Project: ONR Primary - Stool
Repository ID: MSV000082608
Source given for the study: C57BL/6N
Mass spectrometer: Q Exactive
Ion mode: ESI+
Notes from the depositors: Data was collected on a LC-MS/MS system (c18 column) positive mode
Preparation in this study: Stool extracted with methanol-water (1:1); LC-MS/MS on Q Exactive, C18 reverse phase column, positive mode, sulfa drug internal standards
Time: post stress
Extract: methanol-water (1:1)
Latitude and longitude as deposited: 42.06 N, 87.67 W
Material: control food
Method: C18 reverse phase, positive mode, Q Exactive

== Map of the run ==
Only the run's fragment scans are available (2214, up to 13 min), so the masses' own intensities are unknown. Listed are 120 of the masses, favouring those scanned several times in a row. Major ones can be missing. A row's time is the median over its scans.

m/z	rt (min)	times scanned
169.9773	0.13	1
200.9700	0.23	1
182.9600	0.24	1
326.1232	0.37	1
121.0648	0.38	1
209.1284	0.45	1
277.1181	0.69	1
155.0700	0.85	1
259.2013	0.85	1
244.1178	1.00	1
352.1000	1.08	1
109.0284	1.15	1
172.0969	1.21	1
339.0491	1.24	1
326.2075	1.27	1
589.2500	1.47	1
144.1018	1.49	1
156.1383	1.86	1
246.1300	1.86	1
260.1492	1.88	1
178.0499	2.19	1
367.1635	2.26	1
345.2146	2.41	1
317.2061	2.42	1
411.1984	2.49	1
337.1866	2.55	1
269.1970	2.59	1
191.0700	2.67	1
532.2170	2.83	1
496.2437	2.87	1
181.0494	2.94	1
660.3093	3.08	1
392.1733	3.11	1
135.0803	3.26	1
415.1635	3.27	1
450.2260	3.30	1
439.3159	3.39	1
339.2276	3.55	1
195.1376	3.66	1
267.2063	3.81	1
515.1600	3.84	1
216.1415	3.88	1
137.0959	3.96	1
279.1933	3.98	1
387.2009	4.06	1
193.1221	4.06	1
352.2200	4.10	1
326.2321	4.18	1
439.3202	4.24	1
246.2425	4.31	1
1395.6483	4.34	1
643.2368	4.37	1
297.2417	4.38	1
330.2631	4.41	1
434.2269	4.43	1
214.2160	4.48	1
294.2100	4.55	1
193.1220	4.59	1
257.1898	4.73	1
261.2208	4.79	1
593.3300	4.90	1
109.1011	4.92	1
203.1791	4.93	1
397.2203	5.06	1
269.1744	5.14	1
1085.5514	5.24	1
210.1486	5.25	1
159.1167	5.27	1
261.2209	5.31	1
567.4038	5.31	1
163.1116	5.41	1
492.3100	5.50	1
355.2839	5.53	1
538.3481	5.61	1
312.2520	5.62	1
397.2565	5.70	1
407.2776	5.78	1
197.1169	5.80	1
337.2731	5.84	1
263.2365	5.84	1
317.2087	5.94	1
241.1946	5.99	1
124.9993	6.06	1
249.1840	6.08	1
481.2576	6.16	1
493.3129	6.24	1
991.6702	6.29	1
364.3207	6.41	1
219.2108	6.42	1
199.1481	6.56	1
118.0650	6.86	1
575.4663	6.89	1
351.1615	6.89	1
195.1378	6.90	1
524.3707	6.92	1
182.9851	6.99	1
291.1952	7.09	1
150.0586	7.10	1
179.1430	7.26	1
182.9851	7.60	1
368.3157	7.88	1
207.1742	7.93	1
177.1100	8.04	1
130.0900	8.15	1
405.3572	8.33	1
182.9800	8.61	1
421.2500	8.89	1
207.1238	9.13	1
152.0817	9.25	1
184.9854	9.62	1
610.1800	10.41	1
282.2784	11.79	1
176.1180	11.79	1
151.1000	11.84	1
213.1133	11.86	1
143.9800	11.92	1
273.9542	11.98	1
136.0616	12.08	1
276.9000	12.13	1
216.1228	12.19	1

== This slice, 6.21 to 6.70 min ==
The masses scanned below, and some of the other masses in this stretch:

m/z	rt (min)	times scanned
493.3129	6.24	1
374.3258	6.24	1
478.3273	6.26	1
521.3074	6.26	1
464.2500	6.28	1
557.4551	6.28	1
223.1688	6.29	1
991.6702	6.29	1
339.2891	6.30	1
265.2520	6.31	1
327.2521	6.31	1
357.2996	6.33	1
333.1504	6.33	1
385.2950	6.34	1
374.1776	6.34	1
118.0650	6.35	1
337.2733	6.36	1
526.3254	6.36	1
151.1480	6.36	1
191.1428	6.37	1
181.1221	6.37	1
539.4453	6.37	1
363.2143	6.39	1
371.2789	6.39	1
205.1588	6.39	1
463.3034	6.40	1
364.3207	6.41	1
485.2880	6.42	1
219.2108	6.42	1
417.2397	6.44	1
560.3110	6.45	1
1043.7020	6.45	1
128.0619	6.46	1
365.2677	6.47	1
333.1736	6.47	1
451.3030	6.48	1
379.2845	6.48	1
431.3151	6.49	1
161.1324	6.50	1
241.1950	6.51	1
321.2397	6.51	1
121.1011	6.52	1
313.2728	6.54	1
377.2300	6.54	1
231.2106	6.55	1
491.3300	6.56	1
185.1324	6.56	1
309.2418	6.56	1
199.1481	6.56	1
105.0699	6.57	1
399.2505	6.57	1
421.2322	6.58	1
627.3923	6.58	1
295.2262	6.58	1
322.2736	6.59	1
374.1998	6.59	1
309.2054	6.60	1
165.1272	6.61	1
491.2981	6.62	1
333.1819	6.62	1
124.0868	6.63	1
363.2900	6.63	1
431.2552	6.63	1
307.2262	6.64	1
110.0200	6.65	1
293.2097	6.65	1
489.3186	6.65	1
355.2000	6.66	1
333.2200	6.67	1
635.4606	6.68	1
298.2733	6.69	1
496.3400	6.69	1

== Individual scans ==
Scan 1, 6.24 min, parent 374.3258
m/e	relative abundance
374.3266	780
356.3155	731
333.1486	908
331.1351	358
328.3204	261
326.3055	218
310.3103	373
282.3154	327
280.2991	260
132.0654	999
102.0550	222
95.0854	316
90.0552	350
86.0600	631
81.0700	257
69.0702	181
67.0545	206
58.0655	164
Likely formula C21H43NO4 ([M+H]+, ion C21H44NO4+). Estimated probability 0.95.
Possible structures for C21H43NO4 [M+H]+ (probability): CCCCCCCCCCCCCCCC(O)C(CO)NC(C)C(=O)O (in silico) 20%; not listed 80%
Peak formulas, by exact mass: 58.0655 = C3H8N+; 67.0545 = C5H7+; 69.0702 = C5H9+; 81.0700 = C6H9+; 86.0600 = C4H8NO+; 90.0552 = C3H8NO2+; 95.0854 = C7H11+; 102.0550 = C4H8NO2+; 132.0654 = C5H10NO3+; 280.2991 = C19H38N+ (loss of C2H6O4); 282.3154 = C19H40N+ (loss of C2H4O4); 310.3103 = C20H40NO+ (loss of CH2O2 + H2O); 326.3055 = C20H40NO2+ (loss of CH4O2); 328.3204 = C20H42NO2+ (loss of CH2O2); 356.3155 = C21H42NO3+ (loss of H2O); 374.3266 = C21H44NO4+ precursor

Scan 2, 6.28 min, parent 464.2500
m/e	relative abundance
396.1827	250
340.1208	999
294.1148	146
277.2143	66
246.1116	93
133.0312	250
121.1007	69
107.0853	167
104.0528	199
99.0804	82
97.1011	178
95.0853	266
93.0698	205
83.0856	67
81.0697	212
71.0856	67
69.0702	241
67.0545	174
By mass alone: 121.1007 C9H13+, 107.0853 C8H11+, 99.0804 C6H11O+, 97.1011 C7H13+, 95.0853 C7H11+, 93.0698 C7H9+, 83.0856 C6H11+, 81.0697 C6H9+, 71.0856 C5H11+, 69.0702 C5H9+, 67.0545 C5H7+.

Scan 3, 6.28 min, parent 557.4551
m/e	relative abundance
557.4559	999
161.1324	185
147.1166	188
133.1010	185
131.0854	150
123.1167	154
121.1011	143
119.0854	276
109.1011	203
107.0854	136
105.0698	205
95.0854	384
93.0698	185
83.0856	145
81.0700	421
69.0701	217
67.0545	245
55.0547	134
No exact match. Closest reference: DG 36:6 ([M+H]+ 613.4827), shifted by -56.0262 (-C3H4O). That gives C36H60O4 ([M+H]+).
Peak formulas, by exact mass: 55.0547 = C4H7+; 67.0545 = C5H7+; 69.0701 = C5H9+; 81.0700 = C6H9+; 83.0856 = C6H11+; 93.0698 = C7H9+; 95.0854 = C7H11+; 105.0698 = C8H9+; 107.0854 = C8H11+; 109.1011 = C8H13+; 119.0854 = C9H11+; 121.1011 = C9H13+; 123.1167 = C9H15+; 131.0854 = C10H11+; 133.1010 = C10H13+; 147.1166 = C11H15+; 161.1324 = C12H17+; 557.4559 = C36H61O4+ precursor

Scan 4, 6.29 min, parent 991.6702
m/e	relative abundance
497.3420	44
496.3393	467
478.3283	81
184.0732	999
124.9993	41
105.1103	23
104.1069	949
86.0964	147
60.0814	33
Composition C48H101N2O14P2+; not identified further. Estimated probability 0.98.
Peak formulas, by exact mass: 86.0964 = C5H12N+; 104.1069 = C5H14NO+; 124.9993 = C2H6O4P+; 184.0732 = C5H15NO4P+; 478.3283 = C24H49NO6P+; 496.3393 = C24H51NO7P+

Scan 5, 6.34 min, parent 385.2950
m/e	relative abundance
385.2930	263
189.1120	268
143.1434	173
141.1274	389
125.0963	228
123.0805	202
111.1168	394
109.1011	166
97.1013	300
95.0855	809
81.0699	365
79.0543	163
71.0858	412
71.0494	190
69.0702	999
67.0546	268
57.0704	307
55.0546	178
Best ion formula, uncertain: C22H41O5+. Estimated probability 0.70.
Peak formulas, by exact mass: 55.0546 = C4H7+; 57.0704 = C4H9+; 67.0546 = C5H7+; 69.0702 = C5H9+; 71.0494 = C4H7O+; 71.0858 = C5H11+; 79.0543 = C6H7+; 81.0699 = C6H9+; 95.0855 = C7H11+; 97.1013 = C7H13+; 109.1011 = C8H13+; 111.1168 = C8H15+; 123.0805 = C8H11O+; 125.0963 = C8H13O+; 141.1274 = C9H17O+; 143.1434 = C9H19O+; 189.1120 = C9H17O4+ (loss of C13H24O); 385.2930 = C22H41O5+ precursor

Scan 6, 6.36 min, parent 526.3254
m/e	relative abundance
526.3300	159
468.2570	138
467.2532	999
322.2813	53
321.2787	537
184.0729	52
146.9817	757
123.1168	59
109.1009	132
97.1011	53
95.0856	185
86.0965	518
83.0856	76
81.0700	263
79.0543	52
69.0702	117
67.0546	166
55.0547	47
Composition C26H50NNaO6P+; not identified further. Estimated probability 0.92.
Peak formulas, by exact mass: 55.0547 = C4H7+; 67.0546 = C5H7+; 69.0702 = C5H9+; 79.0543 = C6H7+; 81.0700 = C6H9+; 83.0856 = C6H11+; 86.0965 = C5H12N+; 95.0856 = C7H11+; 97.1011 = C7H13+; 109.1009 = C8H13+; 123.1168 = C9H15+; 146.9817 = C2H5NaO4P+; 321.2787 = C21H37O2+; 467.2532 = C23H41NaO6P+ (loss of C3H9N); 526.3300 = C26H50NNaO6P+ precursor

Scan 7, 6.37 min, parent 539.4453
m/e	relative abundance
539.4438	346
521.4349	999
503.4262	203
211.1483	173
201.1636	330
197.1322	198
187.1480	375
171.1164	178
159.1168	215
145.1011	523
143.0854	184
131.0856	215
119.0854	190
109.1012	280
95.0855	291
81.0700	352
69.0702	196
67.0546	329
Best ion formula, uncertain: C36H59O3+. Estimated probability 0.78.
Peak formulas, by exact mass: 67.0546 = C5H7+; 69.0702 = C5H9+; 81.0700 = C6H9+; 95.0855 = C7H11+; 109.1012 = C8H13+; 119.0854 = C9H11+; 131.0856 = C10H11+; 143.0854 = C11H11+; 145.1011 = C11H13+; 159.1168 = C12H15+; 171.1164 = C13H15+; 187.1480 = C14H19+; 197.1322 = C15H17+; 201.1636 = C15H21+; 211.1483 = C16H19+; 503.4262 = C36H55O+ (loss of 2 H2O); 521.4349 = C36H57O2+ (loss of H2O); 539.4438 = C36H59O3+ precursor

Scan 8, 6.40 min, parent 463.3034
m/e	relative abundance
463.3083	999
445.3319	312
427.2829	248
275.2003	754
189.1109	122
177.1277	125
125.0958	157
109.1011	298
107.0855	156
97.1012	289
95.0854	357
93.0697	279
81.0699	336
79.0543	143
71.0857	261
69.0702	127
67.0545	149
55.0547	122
Losses from the precursor: 2 H2O to 427.2829. By mass alone: 109.1011 C8H13+, 107.0855 C8H11+, 97.1012 C7H13+, 95.0854 C7H11+, 93.0697 C7H9+, 81.0699 C6H9+, 79.0543 C6H7+, 71.0857 C5H11+, 69.0702 C5H9+, 67.0545 C5H7+, 55.0547 C4H7+. Formula candidates: C27H43O6+ 0.23.

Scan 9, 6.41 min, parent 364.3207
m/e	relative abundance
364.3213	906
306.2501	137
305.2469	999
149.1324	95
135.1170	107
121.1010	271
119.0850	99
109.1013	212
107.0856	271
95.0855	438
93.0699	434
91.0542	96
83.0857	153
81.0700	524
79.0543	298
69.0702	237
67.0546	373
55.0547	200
Level 3: related to the [M+H]+ ion of rosiptor, C=C1CCC2C(CN)C(C3(C)CCC(O)CC3CO)CCC12C, with +C3H6 (+42.0470 Da). So [M+H]+ of C23H41NO2. The link is tentative.
Peak formulas, by exact mass: 55.0547 = C4H7+; 67.0546 = C5H7+; 69.0702 = C5H9+; 79.0543 = C6H7+; 81.0700 = C6H9+; 83.0857 = C6H11+; 91.0542 = C7H7+; 93.0699 = C7H9+; 95.0855 = C7H11+; 107.0856 = C8H11+; 109.1013 = C8H13+; 119.0850 = C9H11+; 121.1010 = C9H13+; 135.1170 = C10H15+; 149.1324 = C11H17+; 364.3213 = C23H42NO2+ precursor

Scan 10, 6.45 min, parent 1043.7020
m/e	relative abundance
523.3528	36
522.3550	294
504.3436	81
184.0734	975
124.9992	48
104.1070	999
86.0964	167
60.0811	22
Composition C52H105N2O14P2+; not identified further. Estimated probability 0.99.
Peak formulas, by exact mass: 86.0964 = C5H12N+; 104.1070 = C5H14NO+; 124.9992 = C2H6O4P+; 184.0734 = C5H15NO4P+; 504.3436 = C26H51NO6P+

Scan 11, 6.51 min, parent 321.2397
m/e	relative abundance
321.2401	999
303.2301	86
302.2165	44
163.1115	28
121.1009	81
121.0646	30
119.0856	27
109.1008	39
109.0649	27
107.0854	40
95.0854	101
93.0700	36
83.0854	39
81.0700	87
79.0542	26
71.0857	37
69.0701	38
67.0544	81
Composition C18H34NaO3+; not identified further. Another ion of the same compound would help confirm this. Estimated probability 0.97.
Peak formulas, by exact mass: 67.0544 = C5H7+; 69.0701 = C5H9+; 71.0857 = C5H11+; 79.0542 = C6H7+; 81.0700 = C6H9+; 83.0854 = C6H11+; 93.0700 = C7H9+; 95.0854 = C7H11+; 107.0854 = C8H11+; 109.0649 = C7H9O+; 109.1008 = C8H13+; 119.0856 = C9H11+; 121.0646 = C8H9O+; 121.1009 = C9H13+; 163.1115 = C11H15O+; 303.2301 = C18H32NaO2+ (loss of H2O); 321.2401 = C18H34NaO3+ precursor

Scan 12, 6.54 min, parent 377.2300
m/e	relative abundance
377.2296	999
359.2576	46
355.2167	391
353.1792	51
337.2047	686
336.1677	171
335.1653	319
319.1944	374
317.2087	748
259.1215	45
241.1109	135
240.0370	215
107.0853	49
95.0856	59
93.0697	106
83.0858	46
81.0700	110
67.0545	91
Best ion formula, uncertain: C20H34NaO5+. Another ion of the same compound would help confirm this.

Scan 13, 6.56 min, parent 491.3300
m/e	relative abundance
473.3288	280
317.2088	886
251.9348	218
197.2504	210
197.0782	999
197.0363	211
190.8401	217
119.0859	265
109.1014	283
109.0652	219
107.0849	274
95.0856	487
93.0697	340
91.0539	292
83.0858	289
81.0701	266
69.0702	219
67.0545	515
By mass alone: 119.0859 C9H11+, 109.1014 C8H13+, 109.0652 C7H9O+, 107.0849 C8H11+, 95.0856 C7H11+, 93.0697 C7H9+, 91.0539 C7H7+, 83.0858 C6H11+, 81.0701 C6H9+, 69.0702 C5H9+, 67.0545 C5H7+.

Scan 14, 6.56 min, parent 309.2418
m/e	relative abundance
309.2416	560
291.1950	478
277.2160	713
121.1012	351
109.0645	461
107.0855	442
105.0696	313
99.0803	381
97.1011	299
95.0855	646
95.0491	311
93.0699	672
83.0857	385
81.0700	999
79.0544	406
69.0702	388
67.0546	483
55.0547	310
Tentatively the lipid FA 18:3;O methyl ester (C19H32O3, [M+H]+). Estimated probability 0.63.
Peak formulas, by exact mass: 55.0547 = C4H7+; 67.0546 = C5H7+; 69.0702 = C5H9+; 79.0544 = C6H7+; 81.0700 = C6H9+; 83.0857 = C6H11+; 93.0699 = C7H9+; 95.0491 = C6H7O+; 95.0855 = C7H11+; 97.1011 = C7H13+; 99.0803 = C6H11O+; 105.0696 = C8H9+; 107.0855 = C8H11+; 109.0645 = C7H9O+; 121.1012 = C9H13+ (loss of C10H20O3); 277.2160 = C18H29O2+ (loss of CH4O); 309.2416 = C19H33O3+ precursor

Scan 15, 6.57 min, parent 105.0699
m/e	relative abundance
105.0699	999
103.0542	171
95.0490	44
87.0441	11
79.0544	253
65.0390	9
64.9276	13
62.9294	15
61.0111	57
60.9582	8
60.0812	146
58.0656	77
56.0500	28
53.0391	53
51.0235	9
Composition C8H9+; not identified further.

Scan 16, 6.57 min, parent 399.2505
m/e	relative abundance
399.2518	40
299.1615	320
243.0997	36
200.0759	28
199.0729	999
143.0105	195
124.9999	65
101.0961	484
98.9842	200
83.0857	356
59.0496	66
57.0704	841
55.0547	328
[M+H]+ of C18H39O7P: Tri(butoxyethyl)phosphate, CCCCOCCOP(=O)(OCCOCCCC)OCCOCCCC. Estimated probability 0.97.
Possible structures for C18H39O7P [M+H]+ (probability): Tri(butoxyethyl)phosphate, CCCCOCCOP(=O)(OCCOCCCC)OCCOCCCC 97%; not listed 3%
Peak formulas, by exact mass: 55.0547 = C4H7+; 57.0704 = C4H9+ (*CCCC); 59.0496 = C3H7O+; 83.0857 = C6H11+; 98.9842 = H4O4P+; 101.0961 = C6H13O+ (*CCOCCCC); 124.9999 = C2H6O4P+; 143.0105 = C2H8O5P+; 199.0729 = C6H16O5P+; 299.1615 = C12H28O6P+ (*OP(=O)(OCCOCCCC)OCCOCCCC); 399.2518 = C18H40O7P+ precursor

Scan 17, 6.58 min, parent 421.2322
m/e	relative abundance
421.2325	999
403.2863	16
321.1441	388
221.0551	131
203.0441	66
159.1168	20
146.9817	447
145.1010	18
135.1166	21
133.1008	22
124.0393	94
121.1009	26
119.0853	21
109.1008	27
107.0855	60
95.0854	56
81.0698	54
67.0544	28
Appears at about the same time as scan 16, and the two masses fit one molecule, C18H39O7P, as [M+H]+ there and [M+Na]+ here. Likely Tri(butoxyethyl)phosphate, CCCCOCCOP(=O)(OCCOCCCC)OCCOCCCC (C18H39O7P, [M+Na]+). Estimated probability 0.80.
Possible structures for C18H39O7P [M+Na]+ (probability): Tri(butoxyethyl)phosphate, CCCCOCCOP(=O)(OCCOCCCC)OCCOCCCC 80%; tris[2-(2-methylpropoxy)ethyl] phosphate, CC(C)COCCOP(=O)(OCCOCC(C)C)OCCOCC(C)C 6%; not listed 14%
Peak formulas, by exact mass: 67.0544 = C5H7+; 81.0698 = C6H9+; 95.0854 = C7H11+; 107.0855 = C8H11+; 109.1008 = C8H13+; 119.0853 = C9H11+; 121.1009 = C9H13+; 133.1008 = C10H13+; 135.1166 = C10H15+; 145.1010 = C11H13+; 146.9817 = C2H5NaO4P+; 159.1168 = C12H15+; 203.0441 = C6H13NaO4P+; 221.0551 = C6H15NaO5P+; 321.1441 = C12H27NaO6P+ (loss of C6H12O); 421.2325 = C18H39NaO7P+ precursor

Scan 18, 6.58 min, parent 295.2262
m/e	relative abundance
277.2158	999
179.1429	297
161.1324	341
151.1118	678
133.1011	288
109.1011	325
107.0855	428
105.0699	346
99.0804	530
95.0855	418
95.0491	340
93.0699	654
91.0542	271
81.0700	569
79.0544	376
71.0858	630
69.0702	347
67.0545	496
Likely formula C18H30O3 ([M+H]+, ion C18H31O3+). Estimated probability 0.99. Class: Fatty Acyls.
Peak formulas, by exact mass: 67.0545 = C5H7+; 69.0702 = C5H9+; 71.0858 = C5H11+; 79.0544 = C6H7+; 81.0700 = C6H9+; 91.0542 = C7H7+; 93.0699 = C7H9+; 95.0491 = C6H7O+; 95.0855 = C7H11+; 99.0804 = C6H11O+ (loss of C12H20O2); 105.0699 = C8H9+ (loss of C10H22O3); 107.0855 = C8H11+ (loss of C10H20O3); 109.1011 = C8H13+ (loss of C10H18O3); 133.1011 = C10H13+ (loss of C8H18O3); 151.1118 = C10H15O+ (loss of C8H16O2); 161.1324 = C12H17+ (loss of C6H14O3); 179.1429 = C12H19O+ (loss of C6H12O2); 277.2158 = C18H29O2+ (loss of H2O)

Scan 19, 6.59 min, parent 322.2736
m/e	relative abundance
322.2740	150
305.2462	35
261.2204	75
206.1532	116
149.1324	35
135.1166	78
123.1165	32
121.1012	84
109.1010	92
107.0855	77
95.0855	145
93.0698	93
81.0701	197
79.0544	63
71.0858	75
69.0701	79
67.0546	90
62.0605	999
Tentatively the lipid NAE 18:3 (C20H35NO2, [M+H]+). Estimated probability 0.96.
Peak formulas, by exact mass: 62.0605 = C2H8NO+; 67.0546 = C5H7+; 69.0701 = C5H9+; 71.0858 = C5H11+; 79.0544 = C6H7+; 81.0701 = C6H9+; 93.0698 = C7H9+; 95.0855 = C7H11+; 107.0855 = C8H11+; 109.1010 = C8H13+; 121.1012 = C9H13+; 135.1166 = C10H15+ (loss of C10H21NO2); 206.1532 = C13H20NO+ (loss of C7H16O); 261.2204 = C18H29O+ (loss of C2H7NO); 322.2740 = C20H36NO2+ precursor

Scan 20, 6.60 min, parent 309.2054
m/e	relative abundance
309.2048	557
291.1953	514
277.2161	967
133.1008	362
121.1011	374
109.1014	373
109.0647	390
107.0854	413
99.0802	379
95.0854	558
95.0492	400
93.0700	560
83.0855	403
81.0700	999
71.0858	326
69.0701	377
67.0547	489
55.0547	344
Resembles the [M+H]+ spectrum of FA 18:3;O (m/z 295.2268); the precursor differs by +O -H2. Formula C18H28O4, [M+H]+. Reads as CH2 oxidized to a carbonyl. The formula is firmer than the structure.
Peak formulas, by exact mass: 55.0547 = C4H7+; 67.0547 = C5H7+; 69.0701 = C5H9+; 71.0858 = C5H11+; 81.0700 = C6H9+; 83.0855 = C6H11+; 93.0700 = C7H9+; 95.0492 = C6H7O+; 95.0854 = C7H11+; 99.0802 = C6H11O+; 107.0854 = C8H11+; 109.0647 = C7H9O+; 109.1014 = C8H13+; 121.1011 = C9H13+ (loss of C9H16O4); 133.1008 = C10H13+ (loss of C8H16O4); 291.1953 = C18H27O3+ (loss of H2O); 309.2048 = C18H29O4+ precursor

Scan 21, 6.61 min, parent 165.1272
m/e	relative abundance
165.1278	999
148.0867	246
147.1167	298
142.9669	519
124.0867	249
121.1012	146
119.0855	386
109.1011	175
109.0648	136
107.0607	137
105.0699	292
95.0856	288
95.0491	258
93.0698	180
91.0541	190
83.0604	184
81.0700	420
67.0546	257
Losses from the precursor: H2O to 147.1167, C2H6O to 119.0855, C4H8 to 109.0648. By mass alone: 147.1167 C11H15+, 124.0867 C6H10N3+, 121.1012 C9H13+, 119.0855 C9H11+, 109.1011 C8H13+, 109.0648 C7H9O+, 107.0607 C6H7N2+, 105.0699 C8H9+, 95.0856 C7H11+, 95.0491 C6H7O+, 93.0698 C7H9+, 91.0541 C7H7+, 81.0700 C6H9+, 67.0546 C5H7+.

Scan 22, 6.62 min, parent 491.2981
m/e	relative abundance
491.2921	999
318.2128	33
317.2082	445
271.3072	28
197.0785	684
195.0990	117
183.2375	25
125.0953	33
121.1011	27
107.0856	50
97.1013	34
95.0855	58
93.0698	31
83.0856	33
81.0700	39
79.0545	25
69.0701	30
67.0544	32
By mass alone: 107.0856 C8H11+, 97.1013 C7H13+, 95.0855 C7H11+, 81.0700 C6H9+. Formula candidates: C26H44NaO7+ 0.13.

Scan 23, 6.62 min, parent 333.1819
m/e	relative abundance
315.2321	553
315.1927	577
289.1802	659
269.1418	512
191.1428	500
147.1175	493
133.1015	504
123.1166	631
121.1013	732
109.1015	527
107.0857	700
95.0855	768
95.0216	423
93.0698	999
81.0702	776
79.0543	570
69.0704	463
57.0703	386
Appears at about the same time as scan 18, and the two masses fit one molecule, C18H30O3, as [M+H]+ there and [M+K]+ here. Tentatively the lipid FA 18:3;O (C18H30O3, [M+K]+). Another ion of the same compound would help confirm this. Estimated probability 0.50.
Peak formulas, by exact mass: 57.0703 = C4H9+; 69.0704 = C5H9+; 79.0543 = C6H7+; 81.0702 = C6H9+; 93.0698 = C7H9+; 95.0855 = C7H11+; 107.0857 = C8H11+; 109.1015 = C8H13+; 121.1013 = C9H13+; 123.1166 = C9H15+; 133.1015 = C10H13+; 147.1175 = C11H15+ (loss of C7H15KO3); 191.1428 = C13H19O+ (loss of C5H11KO2)

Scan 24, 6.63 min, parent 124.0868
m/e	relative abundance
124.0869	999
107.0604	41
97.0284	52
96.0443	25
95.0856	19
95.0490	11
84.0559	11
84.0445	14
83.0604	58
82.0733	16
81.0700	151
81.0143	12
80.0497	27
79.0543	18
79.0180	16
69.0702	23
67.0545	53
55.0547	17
Composition C6H10N3+; not identified further.

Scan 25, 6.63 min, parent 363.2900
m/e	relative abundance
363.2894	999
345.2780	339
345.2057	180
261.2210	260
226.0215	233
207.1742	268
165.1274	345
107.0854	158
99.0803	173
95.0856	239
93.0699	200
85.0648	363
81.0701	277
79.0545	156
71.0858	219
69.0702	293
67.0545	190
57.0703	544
Best ion formula, uncertain: C23H39O3+. Estimated probability 0.89.
Peak formulas, by exact mass: 57.0703 = C4H9+; 67.0545 = C5H7+; 69.0702 = C5H9+; 71.0858 = C5H11+; 79.0545 = C6H7+; 81.0701 = C6H9+; 85.0648 = C5H9O+; 93.0699 = C7H9+; 95.0856 = C7H11+; 99.0803 = C6H11O+; 107.0854 = C8H11+; 165.1274 = C11H17O+ (loss of C12H22O2); 207.1742 = C14H23O+ (loss of C9H16O2); 261.2210 = C18H29O+ (loss of C5H10O2); 345.2780 = C23H37O2+ (loss of H2O); 363.2894 = C23H39O3+ precursor

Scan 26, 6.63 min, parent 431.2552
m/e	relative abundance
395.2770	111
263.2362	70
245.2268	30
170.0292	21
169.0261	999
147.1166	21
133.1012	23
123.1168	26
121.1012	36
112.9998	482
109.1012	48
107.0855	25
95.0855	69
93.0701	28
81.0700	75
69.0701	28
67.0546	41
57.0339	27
Formula candidates: C22H40O6P+ 0.69; C24H40KO4+ 0.15; C27H36NaO3+ 0.11. If right, neutral C22H39O6P, [M+H]+. Assuming C22H40O6P+: fragment formulas: 263.2362 C18H31O+, 169.0261 C4H10O5P+, 112.9998 CH6O4P+, 109.1012 C8H13+, 95.0855 C7H11+, 81.0700 C6H9+, 67.0546 C5H7+.

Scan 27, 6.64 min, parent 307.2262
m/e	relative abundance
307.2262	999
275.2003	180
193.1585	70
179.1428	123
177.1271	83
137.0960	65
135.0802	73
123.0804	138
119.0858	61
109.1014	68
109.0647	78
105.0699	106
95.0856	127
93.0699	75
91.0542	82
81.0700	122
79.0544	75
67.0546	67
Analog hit: FA 20:3;O | [M+H-H2O]+ | delta +1.9793 | +O -CH2. That gives C19H31O3+. The scaffold is a hypothesis.
Peak formulas, by exact mass: 67.0546 = C5H7+; 79.0544 = C6H7+; 81.0700 = C6H9+; 91.0542 = C7H7+; 93.0699 = C7H9+; 95.0856 = C7H11+; 105.0699 = C8H9+; 109.0647 = C7H9O+ (loss of C12H22O2); 109.1014 = C8H13+ (loss of C11H18O3); 119.0858 = C9H11+ (loss of C10H20O3); 123.0804 = C8H11O+ (loss of C11H20O2); 135.0802 = C9H11O+ (loss of C10H20O2); 137.0960 = C9H13O+ (loss of C10H18O2); 177.1271 = C12H17O+ (loss of C7H14O2); 179.1428 = C12H19O+ (loss of C7H12O2); 193.1585 = C13H21O+ (loss of C6H10O2); 307.2262 = C19H31O3+ precursor

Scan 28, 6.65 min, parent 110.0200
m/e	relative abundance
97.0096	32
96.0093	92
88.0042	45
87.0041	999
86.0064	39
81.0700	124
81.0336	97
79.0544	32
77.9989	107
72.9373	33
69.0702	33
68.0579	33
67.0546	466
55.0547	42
Not annotated.

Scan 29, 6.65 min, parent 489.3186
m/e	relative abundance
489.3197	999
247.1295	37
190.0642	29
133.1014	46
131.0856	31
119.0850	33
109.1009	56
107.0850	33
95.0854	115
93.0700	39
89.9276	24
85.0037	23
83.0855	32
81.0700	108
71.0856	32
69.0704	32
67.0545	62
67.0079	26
Best ion formula, uncertain: C24H50KO7+. Another ion of the same compound would help confirm this. Estimated probability 0.54.
Peak formulas, by exact mass: 67.0545 = C5H7+; 69.0704 = C5H9+; 71.0856 = C5H11+; 81.0700 = C6H9+; 83.0855 = C6H11+; 93.0700 = C7H9+; 95.0854 = C7H11+; 107.0850 = C8H11+; 109.1009 = C8H13+; 119.0850 = C9H11+; 131.0856 = C10H11+; 133.1014 = C10H13+; 489.3197 = C24H50KO7+ precursor

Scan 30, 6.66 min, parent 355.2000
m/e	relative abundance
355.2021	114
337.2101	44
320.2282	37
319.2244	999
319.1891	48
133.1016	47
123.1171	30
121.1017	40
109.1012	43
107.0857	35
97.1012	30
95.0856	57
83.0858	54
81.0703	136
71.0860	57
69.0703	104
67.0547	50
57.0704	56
Losses from the precursor: HCl to 319.2244. By mass alone: 95.0856 C7H11+, 83.0858 C6H11+, 81.0703 C6H9+, 71.0860 C5H11+, 69.0703 C5H9+, 67.0547 C5H7+, 57.0704 C4H9+.

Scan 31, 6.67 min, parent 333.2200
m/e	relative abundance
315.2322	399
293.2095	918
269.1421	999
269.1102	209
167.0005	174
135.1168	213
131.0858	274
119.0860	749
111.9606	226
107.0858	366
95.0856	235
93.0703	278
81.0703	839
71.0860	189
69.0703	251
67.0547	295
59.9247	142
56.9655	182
By mass alone: 135.1168 C10H15+, 131.0858 C10H11+, 119.0860 C9H11+, 107.0858 C8H11+, 95.0856 C7H11+, 93.0703 C7H9+, 81.0703 C6H9+, 71.0860 C5H11+, 69.0703 C5H9+, 67.0547 C5H7+.

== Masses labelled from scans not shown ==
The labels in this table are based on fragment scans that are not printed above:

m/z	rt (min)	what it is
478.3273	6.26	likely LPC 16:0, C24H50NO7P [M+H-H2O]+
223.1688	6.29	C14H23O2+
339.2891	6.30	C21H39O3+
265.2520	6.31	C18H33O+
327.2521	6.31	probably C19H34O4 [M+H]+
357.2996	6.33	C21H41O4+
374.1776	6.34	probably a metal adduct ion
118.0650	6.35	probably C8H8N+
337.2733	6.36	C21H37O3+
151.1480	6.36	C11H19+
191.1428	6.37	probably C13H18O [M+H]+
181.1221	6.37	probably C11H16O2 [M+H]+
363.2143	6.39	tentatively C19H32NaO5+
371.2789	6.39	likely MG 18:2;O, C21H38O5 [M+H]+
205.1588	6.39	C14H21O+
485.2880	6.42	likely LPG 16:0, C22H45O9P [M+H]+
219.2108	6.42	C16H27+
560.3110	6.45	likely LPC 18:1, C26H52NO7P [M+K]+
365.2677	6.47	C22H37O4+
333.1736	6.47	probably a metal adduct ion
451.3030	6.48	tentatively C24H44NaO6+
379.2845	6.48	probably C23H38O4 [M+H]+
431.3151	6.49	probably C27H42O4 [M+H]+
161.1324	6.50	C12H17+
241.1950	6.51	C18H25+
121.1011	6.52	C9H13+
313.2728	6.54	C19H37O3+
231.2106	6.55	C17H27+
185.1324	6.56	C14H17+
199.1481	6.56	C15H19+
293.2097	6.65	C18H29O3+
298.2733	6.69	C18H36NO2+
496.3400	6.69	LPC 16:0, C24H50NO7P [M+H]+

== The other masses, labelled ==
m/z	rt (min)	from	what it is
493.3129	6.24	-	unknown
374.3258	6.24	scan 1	probably C21H43NO4 [M+H]+
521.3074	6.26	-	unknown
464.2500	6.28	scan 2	unknown
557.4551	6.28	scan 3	probably C36H60O4 [M+H]+
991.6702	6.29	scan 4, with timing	probably [2M+H]+ of the molecule that gives 478.3273 (likely LPC 16:0)
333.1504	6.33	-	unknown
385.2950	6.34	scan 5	tentatively C22H41O5+
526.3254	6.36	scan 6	C26H50NNaO6P+
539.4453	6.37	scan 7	tentatively C36H59O3+
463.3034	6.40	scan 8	unknown
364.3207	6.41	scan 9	probably C23H41NO2 [M+H]+
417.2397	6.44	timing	probably [M+K]+ of the molecule that gives 379.2845 (C23H38O4)
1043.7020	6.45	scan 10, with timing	probably [2M+H]+ of the molecule that gives 560.3110 (likely LPC 18:1)
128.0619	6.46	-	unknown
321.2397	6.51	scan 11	probably C18H34NaO3+
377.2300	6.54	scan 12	tentatively C20H34NaO5+
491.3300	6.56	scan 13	unknown
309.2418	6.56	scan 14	tentatively FA 18:3;O methyl ester, C19H32O3 [M+H]+
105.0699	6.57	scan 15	probably C8H9+
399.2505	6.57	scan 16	Tri(butoxyethyl)phosphate, C18H39O7P [M+H]+, usually a lab contaminant
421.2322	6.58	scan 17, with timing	probably [M+Na]+ of the molecule that gives 399.2505 (Tri(butoxyethyl)phosphate), usually a lab contaminant
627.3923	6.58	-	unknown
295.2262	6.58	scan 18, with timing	probably [M+H]+ of the molecule that gives 333.1819 (tentatively FA 18:3;O)
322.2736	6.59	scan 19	tentatively NAE 18:3, C20H35NO2 [M+H]+
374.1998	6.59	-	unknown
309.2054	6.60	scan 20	probably C18H28O4 [M+H]+
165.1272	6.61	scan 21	unknown
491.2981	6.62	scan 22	unknown
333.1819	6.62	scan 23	tentatively FA 18:3;O, C18H30O3 [M+K]+
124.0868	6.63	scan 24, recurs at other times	probably C6H10N3+ (perhaps background, or a peak's tail)
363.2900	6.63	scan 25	tentatively C23H39O3+
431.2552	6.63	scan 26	unknown
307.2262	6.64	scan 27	C19H31O3+
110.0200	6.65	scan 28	unknown
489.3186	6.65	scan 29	tentatively C24H50KO7+
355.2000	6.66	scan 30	unknown
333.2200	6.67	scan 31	unknown
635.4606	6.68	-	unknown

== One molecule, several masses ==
- At 6.26 min, 2 masses probably come from one molecule, likely LPC 16:0 (C24H50NO7P): 478.3273 [M+H-H2O]+ and 991.6702 [2M+H]+.
- At 6.45 min, 2 masses probably come from one molecule, likely LPC 18:1 (C26H52NO7P): 560.3110 [M+K]+ and 1043.7020 [2M+H]+.
- At 6.48 min, 2 masses probably come from one molecule, C23H38O4: 379.2845 [M+H]+ and 417.2397 [M+K]+.
- At 6.57 min, 2 masses probably come from one molecule, Tri(butoxyethyl)phosphate (C18H39O7P), usually a lab contaminant: 399.2505 [M+H]+ and 421.2322 [M+Na]+.
- At 6.62 min, 2 masses probably come from one molecule, tentatively FA 18:3;O (C18H30O3): 333.1819 [M+K]+ and 295.2262 [M+H]+.